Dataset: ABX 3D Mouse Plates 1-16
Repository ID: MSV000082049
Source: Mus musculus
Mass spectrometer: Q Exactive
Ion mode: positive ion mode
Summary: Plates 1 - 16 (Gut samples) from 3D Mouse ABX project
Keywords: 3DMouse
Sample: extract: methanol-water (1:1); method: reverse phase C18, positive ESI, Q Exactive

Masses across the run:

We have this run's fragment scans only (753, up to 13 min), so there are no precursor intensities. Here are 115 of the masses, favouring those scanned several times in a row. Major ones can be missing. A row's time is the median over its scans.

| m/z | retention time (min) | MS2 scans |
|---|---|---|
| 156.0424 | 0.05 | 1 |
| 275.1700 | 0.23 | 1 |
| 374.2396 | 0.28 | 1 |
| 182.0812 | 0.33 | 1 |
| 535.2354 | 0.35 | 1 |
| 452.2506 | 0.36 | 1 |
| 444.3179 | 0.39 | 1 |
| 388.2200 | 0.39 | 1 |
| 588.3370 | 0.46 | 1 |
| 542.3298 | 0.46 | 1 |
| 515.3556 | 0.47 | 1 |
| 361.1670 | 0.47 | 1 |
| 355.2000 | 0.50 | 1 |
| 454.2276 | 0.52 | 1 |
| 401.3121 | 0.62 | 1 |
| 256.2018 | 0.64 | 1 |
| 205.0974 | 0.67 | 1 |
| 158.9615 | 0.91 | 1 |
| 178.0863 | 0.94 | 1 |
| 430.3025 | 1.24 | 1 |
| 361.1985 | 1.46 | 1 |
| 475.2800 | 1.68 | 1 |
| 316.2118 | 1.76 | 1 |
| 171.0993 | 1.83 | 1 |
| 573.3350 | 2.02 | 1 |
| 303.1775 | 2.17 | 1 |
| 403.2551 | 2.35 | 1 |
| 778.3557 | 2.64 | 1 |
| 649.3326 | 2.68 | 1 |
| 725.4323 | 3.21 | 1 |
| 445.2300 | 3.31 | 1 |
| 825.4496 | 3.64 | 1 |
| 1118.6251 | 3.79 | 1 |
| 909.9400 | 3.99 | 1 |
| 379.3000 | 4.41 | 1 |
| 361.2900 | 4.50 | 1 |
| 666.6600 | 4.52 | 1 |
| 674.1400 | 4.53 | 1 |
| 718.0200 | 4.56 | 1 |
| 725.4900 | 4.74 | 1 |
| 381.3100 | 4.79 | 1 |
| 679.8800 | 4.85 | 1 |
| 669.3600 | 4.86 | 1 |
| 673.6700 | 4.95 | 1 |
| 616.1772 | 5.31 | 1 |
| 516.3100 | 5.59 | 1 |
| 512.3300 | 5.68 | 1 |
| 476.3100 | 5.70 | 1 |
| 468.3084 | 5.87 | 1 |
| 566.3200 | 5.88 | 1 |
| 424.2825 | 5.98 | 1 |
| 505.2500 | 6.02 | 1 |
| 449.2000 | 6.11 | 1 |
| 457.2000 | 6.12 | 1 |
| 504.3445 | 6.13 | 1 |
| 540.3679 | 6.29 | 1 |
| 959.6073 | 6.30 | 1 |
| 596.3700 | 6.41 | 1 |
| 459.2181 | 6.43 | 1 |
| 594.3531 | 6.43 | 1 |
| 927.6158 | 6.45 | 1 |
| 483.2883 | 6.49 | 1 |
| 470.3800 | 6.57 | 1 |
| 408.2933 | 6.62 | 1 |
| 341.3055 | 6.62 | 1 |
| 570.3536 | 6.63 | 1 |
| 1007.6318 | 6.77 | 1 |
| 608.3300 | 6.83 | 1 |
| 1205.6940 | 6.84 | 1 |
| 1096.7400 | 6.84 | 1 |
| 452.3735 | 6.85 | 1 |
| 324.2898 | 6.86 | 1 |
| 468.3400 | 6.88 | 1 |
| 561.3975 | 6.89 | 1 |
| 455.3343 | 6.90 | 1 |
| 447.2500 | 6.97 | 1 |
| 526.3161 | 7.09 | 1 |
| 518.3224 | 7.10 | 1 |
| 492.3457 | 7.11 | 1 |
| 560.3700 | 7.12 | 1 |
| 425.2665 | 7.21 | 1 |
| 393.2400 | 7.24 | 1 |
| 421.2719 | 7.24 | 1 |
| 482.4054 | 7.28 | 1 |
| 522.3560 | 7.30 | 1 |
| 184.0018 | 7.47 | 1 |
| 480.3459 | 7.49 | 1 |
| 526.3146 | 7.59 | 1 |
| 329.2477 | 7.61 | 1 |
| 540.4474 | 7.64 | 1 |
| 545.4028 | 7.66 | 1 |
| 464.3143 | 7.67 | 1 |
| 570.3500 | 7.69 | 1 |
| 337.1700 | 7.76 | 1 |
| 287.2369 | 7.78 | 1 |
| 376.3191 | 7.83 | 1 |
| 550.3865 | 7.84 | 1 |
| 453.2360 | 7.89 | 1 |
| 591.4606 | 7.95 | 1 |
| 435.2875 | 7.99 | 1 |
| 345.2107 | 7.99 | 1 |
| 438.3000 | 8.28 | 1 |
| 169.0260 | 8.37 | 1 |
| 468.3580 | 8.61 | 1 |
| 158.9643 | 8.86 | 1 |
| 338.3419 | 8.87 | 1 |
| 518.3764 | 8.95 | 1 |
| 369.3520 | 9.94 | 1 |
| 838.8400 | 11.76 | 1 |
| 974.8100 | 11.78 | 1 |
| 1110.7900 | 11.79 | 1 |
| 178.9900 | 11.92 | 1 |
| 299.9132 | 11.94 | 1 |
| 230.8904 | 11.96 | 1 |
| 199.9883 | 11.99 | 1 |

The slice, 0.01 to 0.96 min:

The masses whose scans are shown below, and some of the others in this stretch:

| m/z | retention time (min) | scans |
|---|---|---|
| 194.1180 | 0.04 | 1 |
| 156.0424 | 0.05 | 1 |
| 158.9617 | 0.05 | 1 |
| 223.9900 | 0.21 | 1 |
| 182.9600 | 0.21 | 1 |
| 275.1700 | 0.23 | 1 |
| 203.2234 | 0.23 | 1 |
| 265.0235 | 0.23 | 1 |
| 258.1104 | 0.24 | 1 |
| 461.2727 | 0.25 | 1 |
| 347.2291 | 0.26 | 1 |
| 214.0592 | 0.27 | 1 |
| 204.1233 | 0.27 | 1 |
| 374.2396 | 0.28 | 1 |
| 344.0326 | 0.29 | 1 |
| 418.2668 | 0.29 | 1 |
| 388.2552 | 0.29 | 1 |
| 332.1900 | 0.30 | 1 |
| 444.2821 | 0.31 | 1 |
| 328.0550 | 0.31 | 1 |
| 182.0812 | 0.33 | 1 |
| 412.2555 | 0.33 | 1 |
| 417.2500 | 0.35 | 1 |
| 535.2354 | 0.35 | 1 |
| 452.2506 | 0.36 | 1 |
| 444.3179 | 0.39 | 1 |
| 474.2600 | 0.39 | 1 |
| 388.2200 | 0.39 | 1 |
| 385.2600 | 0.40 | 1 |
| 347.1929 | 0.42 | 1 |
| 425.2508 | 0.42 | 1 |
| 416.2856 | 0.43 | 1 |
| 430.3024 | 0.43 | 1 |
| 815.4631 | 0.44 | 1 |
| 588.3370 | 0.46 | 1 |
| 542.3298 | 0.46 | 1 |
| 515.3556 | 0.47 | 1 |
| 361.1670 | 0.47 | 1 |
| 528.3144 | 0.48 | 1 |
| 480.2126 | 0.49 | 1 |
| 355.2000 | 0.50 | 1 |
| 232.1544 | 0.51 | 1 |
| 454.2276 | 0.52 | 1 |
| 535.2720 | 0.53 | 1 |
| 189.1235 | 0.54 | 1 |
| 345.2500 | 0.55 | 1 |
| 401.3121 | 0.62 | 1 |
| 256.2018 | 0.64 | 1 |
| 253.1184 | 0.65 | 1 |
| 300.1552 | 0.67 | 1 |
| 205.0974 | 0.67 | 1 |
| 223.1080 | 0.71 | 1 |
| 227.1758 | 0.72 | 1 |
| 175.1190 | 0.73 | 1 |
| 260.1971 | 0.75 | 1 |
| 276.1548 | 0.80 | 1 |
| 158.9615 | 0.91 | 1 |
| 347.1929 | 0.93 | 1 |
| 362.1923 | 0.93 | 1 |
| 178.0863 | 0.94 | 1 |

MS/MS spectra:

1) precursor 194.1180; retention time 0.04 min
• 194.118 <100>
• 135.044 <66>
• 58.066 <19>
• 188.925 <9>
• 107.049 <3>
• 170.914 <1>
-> [M]+ of C11H16NO2; best candidate, uncertain: (4-carboxyphenyl)methyl-trimethylazanium, C[N+](C)(C)Cc1ccc(C(=O)O)cc1. (p = 0.57).
Structure candidates for C11H16NO2 [M]+, most likely first:
  (4-carboxyphenyl)methyl-trimethylazanium, C[N+](C)(C)Cc1ccc(C(=O)O)cc1 (0.57)
  (3-carboxyphenyl)methyl-trimethylazanium, C[N+](C)(C)Cc1cccc(C(=O)O)c1 (0.06)
  not listed (0.37)
Peak assignments:
  58.066 = C3H8N+ (loss of C8H8O2)
  107.049 = C7H7O+ (loss of C4H9NO)
  135.044 = C8H7O2+ (loss of C3H9N)
  194.118 = C11H16NO2+ (precursor)

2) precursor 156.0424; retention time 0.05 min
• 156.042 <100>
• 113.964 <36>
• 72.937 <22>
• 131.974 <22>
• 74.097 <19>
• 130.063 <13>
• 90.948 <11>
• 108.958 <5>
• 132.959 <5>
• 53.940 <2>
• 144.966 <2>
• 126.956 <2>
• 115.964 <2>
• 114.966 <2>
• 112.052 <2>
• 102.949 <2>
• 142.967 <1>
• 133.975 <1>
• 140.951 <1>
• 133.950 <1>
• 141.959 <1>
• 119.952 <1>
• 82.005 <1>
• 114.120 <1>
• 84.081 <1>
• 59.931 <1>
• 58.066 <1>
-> Likely inorganic or metal-containing ion. This scan alone may not settle the call. (p = 0.78)

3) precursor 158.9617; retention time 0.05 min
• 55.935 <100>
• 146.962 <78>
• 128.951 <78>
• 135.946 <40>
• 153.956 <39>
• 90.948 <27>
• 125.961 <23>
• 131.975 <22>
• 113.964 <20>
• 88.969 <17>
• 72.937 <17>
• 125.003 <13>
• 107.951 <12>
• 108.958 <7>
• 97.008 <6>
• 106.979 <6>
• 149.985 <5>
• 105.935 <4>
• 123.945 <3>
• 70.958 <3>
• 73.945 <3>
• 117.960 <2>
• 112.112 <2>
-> Likely salt cluster ion. (p = 0.80)

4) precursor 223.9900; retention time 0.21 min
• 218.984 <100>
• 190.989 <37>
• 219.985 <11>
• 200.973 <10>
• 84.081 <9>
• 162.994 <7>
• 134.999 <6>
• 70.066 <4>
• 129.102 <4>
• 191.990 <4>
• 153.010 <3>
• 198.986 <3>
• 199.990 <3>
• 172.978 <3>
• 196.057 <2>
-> Likely metal adduct ion. (p = 0.58)

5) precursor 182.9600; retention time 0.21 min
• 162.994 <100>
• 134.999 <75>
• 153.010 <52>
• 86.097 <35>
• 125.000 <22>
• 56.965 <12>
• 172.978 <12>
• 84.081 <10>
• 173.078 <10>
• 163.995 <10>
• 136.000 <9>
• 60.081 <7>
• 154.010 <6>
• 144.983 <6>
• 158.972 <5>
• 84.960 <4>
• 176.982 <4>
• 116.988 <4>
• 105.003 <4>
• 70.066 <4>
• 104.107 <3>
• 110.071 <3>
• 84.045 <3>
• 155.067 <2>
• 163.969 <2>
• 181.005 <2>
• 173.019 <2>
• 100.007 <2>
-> Unknown.

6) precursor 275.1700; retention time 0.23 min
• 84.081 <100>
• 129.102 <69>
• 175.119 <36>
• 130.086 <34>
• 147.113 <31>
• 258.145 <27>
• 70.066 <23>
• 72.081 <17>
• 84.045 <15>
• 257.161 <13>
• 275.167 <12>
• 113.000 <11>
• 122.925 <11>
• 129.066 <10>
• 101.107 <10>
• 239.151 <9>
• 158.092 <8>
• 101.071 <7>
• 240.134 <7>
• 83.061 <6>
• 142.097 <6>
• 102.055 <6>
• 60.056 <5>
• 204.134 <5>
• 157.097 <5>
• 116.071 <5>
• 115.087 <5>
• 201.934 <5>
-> Neutral losses: NH3 to 258.145, H2O to 257.161. Low-mass fragments fit 158.092 C6H12N3O2+, 157.097 C7H13N2O2+, 147.113 C6H15N2O2+, 142.097 C6H12N3O+, 130.086 C6H12NO2+, 129.102 C6H13N2O+, 129.066 C5H9N2O2+, 116.071 C5H10NO2+, 102.055 C4H8NO2+, 101.107 C5H13N2+, 101.071 C4H9N2O+, 84.081 C5H10N+, 84.045 C4H6NO+, 83.061 C4H7N2+, 72.081 C4H10N+, 70.066 C4H8N+. Often a marker: 84.081 (lysine or pipecolate immonium), 70.066 (proline immonium); isomers are possible.

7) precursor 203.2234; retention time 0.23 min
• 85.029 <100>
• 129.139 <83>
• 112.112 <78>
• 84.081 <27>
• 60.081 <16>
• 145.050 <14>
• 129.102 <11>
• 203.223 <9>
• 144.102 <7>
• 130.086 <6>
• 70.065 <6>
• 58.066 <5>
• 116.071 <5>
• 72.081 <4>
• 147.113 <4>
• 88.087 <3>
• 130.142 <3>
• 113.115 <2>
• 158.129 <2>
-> [M+H]+ of C10H26N4: Spermine, NCCCNCCCCNCCCN. Much of the strong signal is not assigned to this ion.

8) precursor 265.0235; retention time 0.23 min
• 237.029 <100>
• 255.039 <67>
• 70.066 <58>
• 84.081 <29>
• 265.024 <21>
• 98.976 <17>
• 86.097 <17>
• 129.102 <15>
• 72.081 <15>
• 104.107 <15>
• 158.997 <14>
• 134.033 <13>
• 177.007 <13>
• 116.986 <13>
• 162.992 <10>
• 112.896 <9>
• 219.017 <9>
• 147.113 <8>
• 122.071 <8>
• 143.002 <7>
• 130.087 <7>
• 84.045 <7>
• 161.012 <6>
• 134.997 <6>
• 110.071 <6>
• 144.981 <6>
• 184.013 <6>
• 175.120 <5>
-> Likely metal adduct ion. (p = 0.51)

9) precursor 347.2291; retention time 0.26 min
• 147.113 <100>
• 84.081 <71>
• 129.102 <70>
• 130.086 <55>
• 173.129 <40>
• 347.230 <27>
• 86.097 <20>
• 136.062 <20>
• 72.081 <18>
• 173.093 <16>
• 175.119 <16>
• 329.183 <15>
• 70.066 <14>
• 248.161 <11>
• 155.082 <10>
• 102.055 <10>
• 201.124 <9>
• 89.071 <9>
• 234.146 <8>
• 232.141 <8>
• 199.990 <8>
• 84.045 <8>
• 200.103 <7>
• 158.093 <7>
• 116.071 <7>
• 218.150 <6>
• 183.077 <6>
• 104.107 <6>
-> Likely formula C15H30N4O5 ([M+H]+, ion C15H31N4O5+). (p = 0.99). Likely class: Polypeptides.
Structure candidates for C15H30N4O5 [M+H]+, most likely first:
  isoleucylseryllysine, CCC(C)C(N)C(=O)NC(CO)C(=O)NC(CCCCN)C(=O)O (0.13)
  Leu-Ser-Lys, CC(C)CC(N)C(=O)NC(CO)C(=O)NC(CCCCN)C(=O)O (0.09)
  serylisoleucyllysine, CCC(C)C(NC(=O)C(N)CO)C(=O)NC(CCCCN)C(=O)O (0.06)
  serylleucyllysine, CC(C)CC(NC(=O)C(N)CO)C(=O)NC(CCCCN)C(=O)O (0.05)
  not listed (0.67)
Peak assignments:
  70.066 = C4H8N+
  72.081 = C4H10N+
  84.045 = C4H6NO+
  84.081 = C5H10N+
  86.097 = C5H12N+
  89.071 = C3H9N2O+
  102.055 = C4H8NO2+
  104.107 = C5H14NO+
  116.071 = C5H10NO2+
  129.102 = C6H13N2O+
  130.086 = C6H12NO2+
  147.113 = C6H15N2O2+
  155.082 = C7H11N2O2+ (loss of C8H20N2O3)
  158.093 = C6H12N3O2+ (loss of C9H19NO3)
  173.093 = C7H13N2O3+ (loss of C8H18N2O2)
  173.129 = C8H17N2O2+ (loss of C7H14N2O3)
  175.119 = C6H15N4O2+ (loss of C9H16O3)
  183.077 = C8H11N2O3+
  200.103 = C8H14N3O3+ (loss of C7H17NO2)
  201.124 = C9H17N2O3+ (loss of C6H14N2O2)
  218.150 = C9H20N3O3+ (loss of C6H11NO2)
  248.161 = C10H22N3O4+ (loss of C5H9NO)
  347.230 = C15H31N4O5+ (precursor)

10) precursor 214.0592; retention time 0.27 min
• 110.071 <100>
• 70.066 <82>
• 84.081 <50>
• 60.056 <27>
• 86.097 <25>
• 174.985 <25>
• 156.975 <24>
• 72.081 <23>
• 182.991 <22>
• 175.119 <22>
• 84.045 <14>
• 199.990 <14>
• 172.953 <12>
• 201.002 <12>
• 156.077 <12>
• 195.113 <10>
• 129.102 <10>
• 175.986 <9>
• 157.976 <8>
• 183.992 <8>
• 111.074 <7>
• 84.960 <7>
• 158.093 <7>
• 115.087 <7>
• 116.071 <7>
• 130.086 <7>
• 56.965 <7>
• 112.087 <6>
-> [M+K]+ of C6H13N3O3; best candidate, uncertain: Citrulline, NC(=O)NCCCC(N)C(=O)O. (p = 0.64).
Structure candidates for C6H13N3O3 [M+K]+, most likely first:
  Citrulline, NC(=O)NCCCC(N)C(=O)O (0.64)
  not listed (0.36)
Peak assignments:
  70.066 = C4H8N+ (loss of C2H5KN2O3)
  72.081 = C4H10N+ (loss of C2H3KN2O3)
  84.045 = C4H6NO+ (loss of C2H7KN2O2)
  84.081 = C5H10N+ (loss of CH3KN2O3)
  86.097 = C5H12N+ (loss of CHKN2O3)
  110.071 = C5H8N3+
  112.087 = C5H10N3+ (loss of CH3KO3)
  115.087 = C5H11N2O+ (loss of CH2KNO2)
  116.071 = C5H10NO2+ (loss of CH3KN2O)
  129.102 = C6H13N2O+ (loss of KNO2)
  130.086 = C6H12NO2+ (loss of HKN2O)
  156.077 = C6H10N3O2+
  158.093 = C6H12N3O2+ (loss of HKO)

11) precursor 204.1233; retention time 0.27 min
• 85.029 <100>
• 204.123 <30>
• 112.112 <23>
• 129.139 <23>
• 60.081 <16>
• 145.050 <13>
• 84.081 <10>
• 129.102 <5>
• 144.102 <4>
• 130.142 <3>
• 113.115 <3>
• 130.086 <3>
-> [M]+ of C9H18NO4; a weak lead is Acetylcarnitine, CC(=O)OC(CC(=O)O)C[N+](C)(C)C or something close to it. (p = 0.70).
Peak assignments:
  60.081 = C3H10N+ (loss of C6H8O4)
  84.081 = C5H10N+ (loss of C4H8O4)
  85.029 = C4H5O2+ (loss of C5H13NO2)
  112.112 = C7H14N+ (loss of C2H4O4)
  145.050 = C6H9O4+ (loss of C3H9N)
  204.123 = C9H18NO4+ (precursor)

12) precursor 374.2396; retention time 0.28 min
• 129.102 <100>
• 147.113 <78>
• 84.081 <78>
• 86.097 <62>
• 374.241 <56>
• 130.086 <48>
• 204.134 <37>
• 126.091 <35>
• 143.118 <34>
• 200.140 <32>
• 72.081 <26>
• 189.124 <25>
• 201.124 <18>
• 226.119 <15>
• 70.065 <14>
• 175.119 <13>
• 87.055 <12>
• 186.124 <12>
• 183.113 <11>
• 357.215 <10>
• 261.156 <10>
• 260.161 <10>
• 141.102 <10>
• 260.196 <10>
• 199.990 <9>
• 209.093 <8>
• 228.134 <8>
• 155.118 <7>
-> [M+H]+ of C16H31N5O5; a weak lead is asparagylleucyllysine, CC(C)CC(NC(=O)C(N)CC(N)=O)C(=O)NC(CCCCN)C(=O)O or something close to it. (p = 0.51). Likely class: Polypeptides.
Structure candidates for C16H31N5O5 [M+H]+, most likely first:
  asparagylleucyllysine, CC(C)CC(NC(=O)C(N)CC(N)=O)C(=O)NC(CCCCN)C(=O)O (0.21)
  asparagylisoleucyllysine, CCC(C)C(NC(=O)C(N)CC(N)=O)C(=O)NC(CCCCN)C(=O)O (0.07)
  not listed (0.72)
Peak assignments:
  70.065 = C4H8N+
  72.081 = C4H10N+
  84.081 = C5H10N+
  86.097 = C5H12N+
  87.055 = C3H7N2O+
  126.091 = C7H12NO+
  129.102 = C6H13N2O+
  130.086 = C6H12NO2+
  141.102 = C7H13N2O+
  143.118 = C7H15N2O+
  147.113 = C6H15N2O2+
  155.118 = C8H15N2O+
  175.119 = C6H15N4O2+ (loss of C10H17NO3)
  183.113 = C9H15N2O2+ (loss of C7H17N3O3)
  186.124 = C8H16N3O2+ (loss of C8H16N2O3)
  189.124 = C8H17N2O3+ (loss of C8H15N3O2)
  200.140 = C9H18N3O2+ (loss of C7H14N2O3)
  201.124 = C9H17N2O3+ (loss of C7H15N3O2)
  204.134 = C8H18N3O3+ (loss of C8H14N2O2)
  226.119 = C10H16N3O3+ (loss of C6H16N2O2)
  228.134 = C10H18N3O3+ (loss of C6H14N2O2)
  260.161 = C11H22N3O4+ (loss of C5H10N2O)
  260.196 = C12H26N3O3+ (loss of C4H6N2O2)
  261.156 = C10H21N4O4+ (loss of C6H11NO)
  357.215 = C16H29N4O5+ (loss of NH3)
  374.241 = C16H32N5O5+ (precursor)

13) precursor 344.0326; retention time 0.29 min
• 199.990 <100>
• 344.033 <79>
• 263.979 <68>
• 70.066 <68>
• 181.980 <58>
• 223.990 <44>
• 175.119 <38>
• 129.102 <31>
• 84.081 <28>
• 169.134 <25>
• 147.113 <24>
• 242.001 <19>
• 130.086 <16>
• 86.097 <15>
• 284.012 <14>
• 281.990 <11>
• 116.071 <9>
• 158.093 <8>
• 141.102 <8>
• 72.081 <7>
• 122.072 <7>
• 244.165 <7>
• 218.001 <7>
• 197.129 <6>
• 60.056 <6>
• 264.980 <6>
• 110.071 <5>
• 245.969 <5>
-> Neutral losses: C2H4O2 to 284.012, C6H10O5 to 181.980. Low-mass fragments fit 130.086 C6H12NO2+, 129.102 C6H13N2O+, 122.072 C6H8N3+, 116.071 C5H10NO2+, 110.071 C5H8N3+, 86.097 C5H12N+, 84.081 C5H10N+, 72.081 C4H10N+, 70.066 C4H8N+. Often a marker: 86.097 (leucine or isoleucine immonium), 84.081 (lysine or pipecolate immonium), 70.066 (proline immonium); isomers are possible.

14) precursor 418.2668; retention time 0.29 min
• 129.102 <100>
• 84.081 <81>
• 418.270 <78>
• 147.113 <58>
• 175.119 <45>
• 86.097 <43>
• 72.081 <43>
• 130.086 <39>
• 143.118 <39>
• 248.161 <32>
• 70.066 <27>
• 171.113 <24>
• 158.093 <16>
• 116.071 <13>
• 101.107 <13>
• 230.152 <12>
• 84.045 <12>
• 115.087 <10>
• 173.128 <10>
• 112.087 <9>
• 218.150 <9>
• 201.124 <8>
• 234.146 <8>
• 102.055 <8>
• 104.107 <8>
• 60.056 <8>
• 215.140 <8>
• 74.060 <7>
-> Low-mass fragments fit 171.113 C8H15N2O2+, 158.093 C6H12N3O2+, 147.113 C6H15N2O2+, 143.118 C7H15N2O+, 130.086 C6H12NO2+, 129.102 C6H13N2O+, 116.071 C5H10NO2+, 115.087 C5H11N2O+, 112.087 C5H10N3+, 104.107 C5H14NO+, 102.055 C4H8NO2+, 101.107 C5H13N2+, 86.097 C5H12N+, 84.081 C5H10N+, 84.045 C4H6NO+, 74.060 C3H8NO+, 72.081 C4H10N+, 70.066 C4H8N+. Often a marker: 86.097 (leucine or isoleucine immonium), 84.081 (lysine or pipecolate immonium), 70.066 (proline immonium); isomers are possible. Ranked ion formulas (unconfirmed): C18H36N5O6+, score 0.21.

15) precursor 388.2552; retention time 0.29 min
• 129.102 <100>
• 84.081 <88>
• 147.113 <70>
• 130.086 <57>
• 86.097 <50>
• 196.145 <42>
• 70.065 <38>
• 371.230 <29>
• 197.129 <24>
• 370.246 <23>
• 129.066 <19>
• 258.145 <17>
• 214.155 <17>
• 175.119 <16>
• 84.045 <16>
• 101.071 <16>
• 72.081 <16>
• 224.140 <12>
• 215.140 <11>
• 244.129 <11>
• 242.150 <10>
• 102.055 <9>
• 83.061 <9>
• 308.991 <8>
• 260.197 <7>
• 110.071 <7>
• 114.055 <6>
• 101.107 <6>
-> Likely formula C17H33N5O5 ([M+H]+, ion C17H34N5O5+). (p = 0.99). Likely class: Polypeptides.
Structure candidates for C17H33N5O5 [M+H]+, most likely first:
  glutaminylisoleucyllysine, CCC(C)C(NC(=O)C(N)CCC(N)=O)C(=O)NC(CCCCN)C(=O)O (0.16)
  glutaminylleucyllysine, CC(C)CC(NC(=O)C(N)CCC(N)=O)C(=O)NC(CCCCN)C(=O)O (0.14)
  not listed (0.70)
Peak assignments:
  70.065 = C4H8N+
  72.081 = C4H10N+
  83.061 = C4H7N2+
  84.045 = C4H6NO+
  84.081 = C5H10N+
  86.097 = C5H12N+
  101.071 = C4H9N2O+
  101.107 = C5H13N2+
  102.055 = C4H8NO2+
  110.071 = C5H8N3+
  114.055 = C5H8NO2+
  129.066 = C5H9N2O2+
  129.102 = C6H13N2O+
  130.086 = C6H12NO2+
  147.113 = C6H15N2O2+
  175.119 = C6H15N4O2+
  196.145 = C10H18N3O+ (loss of C7H16N2O4)
  197.129 = C10H17N2O2+ (loss of C7H17N3O3)
  214.155 = C10H20N3O2+ (loss of C7H14N2O3)
  215.140 = C10H19N2O3+ (loss of C7H15N3O2)
  224.140 = C11H18N3O2+ (loss of C6H16N2O3)
  242.150 = C11H20N3O3+ (loss of C6H14N2O2)
  244.129 = C10H18N3O4+ (loss of C7H16N2O)
  258.145 = C11H20N3O4+ (loss of C6H14N2O)
  260.197 = C12H26N3O3+ (loss of C5H8N2O2)
  370.246 = C17H32N5O4+ (loss of H2O)
  371.230 = C17H31N4O5+ (loss of NH3)

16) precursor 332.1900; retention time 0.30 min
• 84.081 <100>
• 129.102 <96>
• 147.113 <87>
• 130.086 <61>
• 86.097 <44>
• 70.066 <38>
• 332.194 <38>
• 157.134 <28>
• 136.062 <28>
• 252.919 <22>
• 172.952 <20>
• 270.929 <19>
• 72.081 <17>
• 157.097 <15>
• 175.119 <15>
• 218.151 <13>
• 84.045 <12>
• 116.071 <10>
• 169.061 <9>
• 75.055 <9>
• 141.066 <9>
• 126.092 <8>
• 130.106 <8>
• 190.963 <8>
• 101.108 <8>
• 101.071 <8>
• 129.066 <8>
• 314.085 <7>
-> Low-mass fragments fit 147.113 C6H15N2O2+, 136.062 C5H6N5+, 130.086 C6H12NO2+, 129.102 C6H13N2O+, 129.066 C5H9N2O2+, 126.092 C7H12NO+, 116.071 C5H10NO2+, 101.108 C5H13N2+, 101.071 C4H9N2O+, 86.097 C5H12N+, 84.081 C5H10N+, 84.045 C4H6NO+, 75.055 C2H7N2O+, 72.081 C4H10N+, 70.066 C4H8N+. Often a marker: 136.062 (protonated adenine), 86.097 (leucine or isoleucine immonium), 84.081 (lysine or pipecolate immonium); isomers are possible.

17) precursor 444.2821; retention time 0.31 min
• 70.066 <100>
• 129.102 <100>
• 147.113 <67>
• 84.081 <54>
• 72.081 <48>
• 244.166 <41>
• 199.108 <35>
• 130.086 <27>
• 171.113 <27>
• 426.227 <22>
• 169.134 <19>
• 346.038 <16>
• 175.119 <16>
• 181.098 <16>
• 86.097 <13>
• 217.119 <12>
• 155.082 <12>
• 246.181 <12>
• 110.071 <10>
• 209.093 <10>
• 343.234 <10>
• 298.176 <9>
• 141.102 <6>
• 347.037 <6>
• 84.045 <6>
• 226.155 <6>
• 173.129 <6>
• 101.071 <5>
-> Low-mass fragments fit 173.129 C8H17N2O2+, 155.082 C7H11N2O2+, 147.113 C6H15N2O2+, 130.086 C6H12NO2+, 129.102 C6H13N2O+, 110.071 C5H8N3+, 101.071 C4H9N2O+, 86.097 C5H12N+, 84.081 C5H10N+, 84.045 C4H6NO+, 72.081 C4H10N+, 70.066 C4H8N+. Often a marker: 84.081 (lysine or pipecolate immonium), 70.066 (proline immonium); isomers are possible. Ranked ion formulas (unconfirmed): C20H38N5O6+, score 0.17.

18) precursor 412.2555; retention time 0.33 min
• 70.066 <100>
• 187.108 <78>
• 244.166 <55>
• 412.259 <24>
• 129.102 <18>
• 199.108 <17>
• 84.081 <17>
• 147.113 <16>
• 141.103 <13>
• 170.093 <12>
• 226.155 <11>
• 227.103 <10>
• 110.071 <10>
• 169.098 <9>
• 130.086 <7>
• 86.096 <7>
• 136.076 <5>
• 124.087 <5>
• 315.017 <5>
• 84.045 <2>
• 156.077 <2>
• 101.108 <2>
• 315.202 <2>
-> The ion is C19H34N5O5+. (p = 1.00). Likely class: Polypeptides.
Peak assignments:
  70.066 = C4H8N+
  84.081 = C5H10N+
  86.096 = C5H12N+
  110.071 = C5H8N3+
  124.087 = C6H10N3+
  129.102 = C6H13N2O+
  130.086 = C6H12NO2+
  136.076 = C8H10NO+
  141.103 = C7H13N2O+
  147.113 = C6H15N2O2+
  169.098 = C8H13N2O2+
  170.093 = C7H12N3O2+
  187.108 = C8H15N2O3+
  199.108 = C9H15N2O3+
  226.155 = C11H20N3O2+ (loss of C8H14N2O3)
  227.103 = C10H15N2O4+ (loss of C9H19N3O)
  244.166 = C11H22N3O3+ (loss of C8H12N2O2)
  412.259 = C19H34N5O5+ (precursor)

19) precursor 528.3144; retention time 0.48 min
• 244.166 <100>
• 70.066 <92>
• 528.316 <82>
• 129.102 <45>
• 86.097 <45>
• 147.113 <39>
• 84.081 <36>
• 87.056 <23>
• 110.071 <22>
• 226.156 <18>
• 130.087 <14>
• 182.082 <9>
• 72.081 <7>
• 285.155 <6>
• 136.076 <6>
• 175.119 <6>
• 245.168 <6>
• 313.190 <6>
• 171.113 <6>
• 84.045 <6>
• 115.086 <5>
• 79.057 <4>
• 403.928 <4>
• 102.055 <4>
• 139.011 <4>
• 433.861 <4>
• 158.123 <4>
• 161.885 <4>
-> Low-mass fragments fit 147.113 C6H15N2O2+, 136.076 C8H10NO+, 130.087 C6H12NO2+, 129.102 C6H13N2O+, 110.071 C5H8N3+, 87.056 C3H7N2O+, 86.097 C5H12N+, 84.081 C5H10N+, 84.045 C4H6NO+, 72.081 C4H10N+, 70.066 C4H8N+. Often a marker: 110.071 (histidine immonium), 86.097 (leucine or isoleucine immonium), 84.081 (lysine or pipecolate immonium); isomers are possible.

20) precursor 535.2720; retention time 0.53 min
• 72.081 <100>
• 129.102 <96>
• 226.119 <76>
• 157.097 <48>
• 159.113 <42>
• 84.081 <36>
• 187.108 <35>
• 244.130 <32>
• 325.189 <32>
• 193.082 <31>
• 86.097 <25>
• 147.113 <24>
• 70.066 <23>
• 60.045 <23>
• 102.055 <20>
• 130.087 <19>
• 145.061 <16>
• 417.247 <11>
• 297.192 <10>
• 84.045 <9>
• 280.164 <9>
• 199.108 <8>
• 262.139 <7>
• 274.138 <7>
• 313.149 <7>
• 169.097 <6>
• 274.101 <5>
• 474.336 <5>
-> Likely formula C21H38N6O10 ([M+H]+, ion C21H39N6O10+). (p = 0.94). Likely class: Polypeptides.
Peak assignments:
  60.045 = C2H6NO+
  70.066 = C4H8N+
  72.081 = C4H10N+
  84.045 = C4H6NO+
  84.081 = C5H10N+
  86.097 = C5H12N+
  102.055 = C4H8NO2+
  129.102 = C6H13N2O+
  130.087 = C6H12NO2+
  145.061 = C5H9N2O3+
  147.113 = C6H15N2O2+
  157.097 = C7H13N2O2+
  159.113 = C7H15N2O2+
  169.097 = C8H13N2O2+
  187.108 = C8H15N2O3+
  193.082 = C6H13N2O5+
  199.108 = C9H15N2O3+
  226.119 = C10H16N3O3+
  244.130 = C10H18N3O4+
  262.139 = C10H20N3O5+
  274.101 = C5H16N5O8+
  313.149 = C12H25O9+
  417.247 = C17H33N6O6+ (loss of C4H6O4)

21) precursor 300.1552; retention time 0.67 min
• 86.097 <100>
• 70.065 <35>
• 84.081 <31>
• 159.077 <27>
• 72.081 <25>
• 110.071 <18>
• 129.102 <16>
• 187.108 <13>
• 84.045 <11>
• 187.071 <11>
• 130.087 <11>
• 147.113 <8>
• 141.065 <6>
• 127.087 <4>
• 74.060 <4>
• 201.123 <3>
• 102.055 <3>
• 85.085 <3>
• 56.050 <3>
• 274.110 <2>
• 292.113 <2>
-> The ion is C13H22N3O5+. (p = 0.94).
Peak assignments:
  70.065 = C4H8N+
  72.081 = C4H10N+
  84.045 = C4H6NO+
  84.081 = C5H10N+
  86.097 = C5H12N+
  110.071 = C5H8N3+ (loss of C8H14O5)
  129.102 = C6H13N2O+ (loss of C7H9NO4)
  130.087 = C6H12NO2+ (loss of C7H10N2O3)
  141.065 = C6H9N2O2+ (loss of C7H13NO3)
  147.113 = C6H15N2O2+ (loss of C7H7NO3)
  159.077 = C6H11N2O3+ (loss of C7H11NO2)
  187.071 = C7H11N2O4+ (loss of C6H11NO)
  187.108 = C8H15N2O3+ (loss of C5H7NO2)

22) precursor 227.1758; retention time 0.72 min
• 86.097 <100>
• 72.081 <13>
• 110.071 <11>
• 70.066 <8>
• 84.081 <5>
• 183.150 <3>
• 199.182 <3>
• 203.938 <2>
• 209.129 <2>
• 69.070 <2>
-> The ion is C12H23N2O2+. (p = 0.99). Likely class: Carboxylic acids and derivatives.
Structure candidates for C12H24N2O3 [M+H-H2O]+, most likely first:
  Leucylleucine, CC(C)CC(N)C(=O)NC(CC(C)C)C(=O)O (0.05)
  H-Leu-Ile-OH, CCC(C)C(NC(=O)C(N)CC(C)C)C(=O)O (0.04)
  Isoleucylisoleucine, CCC(C)C(N)C(=O)NC(C(=O)O)C(C)CC (0.04)
  not listed (0.87)
Peak assignments:
  70.066 = C4H8N+ (loss of C8H15NO2)
  72.081 = C4H10N+ (loss of C8H13NO2)
  84.081 = C5H10N+ (loss of C7H13NO2)
  86.097 = C5H12N+ (loss of C7H11NO2)

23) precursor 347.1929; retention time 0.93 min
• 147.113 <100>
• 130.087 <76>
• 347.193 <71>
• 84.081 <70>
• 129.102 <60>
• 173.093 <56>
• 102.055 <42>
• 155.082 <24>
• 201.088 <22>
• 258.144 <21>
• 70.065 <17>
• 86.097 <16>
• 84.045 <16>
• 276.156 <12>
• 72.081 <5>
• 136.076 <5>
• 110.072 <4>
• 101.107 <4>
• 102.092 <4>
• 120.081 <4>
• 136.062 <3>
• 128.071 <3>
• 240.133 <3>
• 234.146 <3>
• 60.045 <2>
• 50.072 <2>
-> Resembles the [M+H]+ spectrum of alanylprolyllysine (CC(N)C(=O)N1CCCC1C(=O)NC(CCCCN)C(=O)O, m/z 315.2027); the precursor differs by +O2. 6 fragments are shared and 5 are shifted. So [M+H]+ of C14H26N4O6. The formula is firmer than the structure.
Peak assignments:
  70.065 = C4H8N+
  84.081 = C5H10N+
  101.107 = C5H13N2+
  102.055 = C4H8NO2+
  102.092 = C5H12NO+
  129.102 = C6H13N2O+
  130.087 = C6H12NO2+
  147.113 = C6H15N2O2+
  173.093 = C7H13N2O3+ (loss of C7H14N2O3)
  201.088 = C8H13N2O4+ (loss of C6H14N2O2)
  276.156 = C11H22N3O5+ (loss of C3H5NO)
  347.193 = C14H27N4O6+ (precursor)

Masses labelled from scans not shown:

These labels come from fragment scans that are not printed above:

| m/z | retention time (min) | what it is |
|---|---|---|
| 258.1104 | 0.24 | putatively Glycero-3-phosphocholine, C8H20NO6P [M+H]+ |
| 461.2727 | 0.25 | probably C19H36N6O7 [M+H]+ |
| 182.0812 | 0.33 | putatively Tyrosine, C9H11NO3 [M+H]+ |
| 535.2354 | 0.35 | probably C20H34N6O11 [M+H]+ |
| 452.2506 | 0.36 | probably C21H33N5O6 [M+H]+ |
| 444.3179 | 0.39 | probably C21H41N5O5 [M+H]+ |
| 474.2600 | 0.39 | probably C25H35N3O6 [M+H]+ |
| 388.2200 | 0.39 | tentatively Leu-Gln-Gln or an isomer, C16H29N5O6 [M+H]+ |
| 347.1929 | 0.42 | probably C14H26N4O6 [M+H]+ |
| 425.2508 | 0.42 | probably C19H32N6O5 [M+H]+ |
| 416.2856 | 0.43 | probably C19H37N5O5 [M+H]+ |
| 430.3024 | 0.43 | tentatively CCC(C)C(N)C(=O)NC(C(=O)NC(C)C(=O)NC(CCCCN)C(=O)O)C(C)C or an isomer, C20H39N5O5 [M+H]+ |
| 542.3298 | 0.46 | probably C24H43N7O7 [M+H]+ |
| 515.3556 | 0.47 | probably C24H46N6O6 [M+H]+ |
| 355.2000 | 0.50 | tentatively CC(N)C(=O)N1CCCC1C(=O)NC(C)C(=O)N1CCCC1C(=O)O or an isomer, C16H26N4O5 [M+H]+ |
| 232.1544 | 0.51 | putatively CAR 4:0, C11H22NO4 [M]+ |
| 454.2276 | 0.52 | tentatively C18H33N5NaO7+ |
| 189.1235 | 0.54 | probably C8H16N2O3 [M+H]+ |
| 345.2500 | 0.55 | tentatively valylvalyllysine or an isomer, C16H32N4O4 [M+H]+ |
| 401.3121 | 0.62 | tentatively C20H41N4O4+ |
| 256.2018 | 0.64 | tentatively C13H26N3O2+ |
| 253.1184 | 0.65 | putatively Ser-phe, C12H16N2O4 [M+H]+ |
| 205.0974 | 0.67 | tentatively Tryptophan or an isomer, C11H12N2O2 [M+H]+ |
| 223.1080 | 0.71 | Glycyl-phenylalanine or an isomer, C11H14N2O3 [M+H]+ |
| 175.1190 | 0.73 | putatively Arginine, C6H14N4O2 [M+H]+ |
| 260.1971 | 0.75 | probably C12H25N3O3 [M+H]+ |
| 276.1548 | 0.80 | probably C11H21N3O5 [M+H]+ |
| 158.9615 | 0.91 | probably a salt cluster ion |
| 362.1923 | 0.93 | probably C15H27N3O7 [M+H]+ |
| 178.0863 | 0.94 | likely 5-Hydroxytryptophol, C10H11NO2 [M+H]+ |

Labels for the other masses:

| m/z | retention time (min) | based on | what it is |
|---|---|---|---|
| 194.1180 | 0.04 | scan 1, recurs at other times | tentatively (4-carboxyphenyl)methyl-trimethylazanium, C11H16NO2 [M]+, usually a lab contaminant (perhaps background, or a peak's tail) |
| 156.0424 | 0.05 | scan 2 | probably an inorganic or metal-containing ion |
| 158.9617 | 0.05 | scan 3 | probably a salt cluster ion |
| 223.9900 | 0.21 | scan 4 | probably a metal adduct ion |
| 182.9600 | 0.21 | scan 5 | unlabelled |
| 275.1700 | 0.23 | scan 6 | unlabelled |
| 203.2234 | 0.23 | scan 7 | likely Spermine, C10H26N4 [M+H]+ (the spectrum may be mixed) |
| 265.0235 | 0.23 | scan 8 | probably a metal adduct ion |
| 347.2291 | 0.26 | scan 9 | probably C15H30N4O5 [M+H]+ |
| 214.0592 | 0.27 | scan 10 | tentatively Citrulline, C6H13N3O3 [M+K]+ |
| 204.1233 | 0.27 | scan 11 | tentatively Acetylcarnitine or an isomer, C9H18NO4 [M]+ |
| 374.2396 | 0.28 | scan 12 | tentatively asparagylleucyllysine or an isomer, C16H31N5O5 [M+H]+ |
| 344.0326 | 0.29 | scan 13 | unlabelled |
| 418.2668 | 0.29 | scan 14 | unlabelled |
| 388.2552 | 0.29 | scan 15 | probably C17H33N5O5 [M+H]+ |
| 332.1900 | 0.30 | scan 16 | unlabelled |
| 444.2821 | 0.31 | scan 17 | unlabelled |
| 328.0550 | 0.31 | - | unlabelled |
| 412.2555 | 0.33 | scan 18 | C19H34N5O5+ |
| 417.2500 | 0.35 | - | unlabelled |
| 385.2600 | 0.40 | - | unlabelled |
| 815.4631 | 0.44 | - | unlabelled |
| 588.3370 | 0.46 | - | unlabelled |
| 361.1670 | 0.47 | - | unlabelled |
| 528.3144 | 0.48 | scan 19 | unlabelled |
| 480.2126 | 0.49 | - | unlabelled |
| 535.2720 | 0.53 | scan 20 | probably C21H38N6O10 [M+H]+ |
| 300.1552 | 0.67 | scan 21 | C13H22N3O5+ |
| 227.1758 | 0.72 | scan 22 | C12H23N2O2+ |
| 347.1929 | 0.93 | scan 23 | probably C14H26N4O6 [M+H]+ |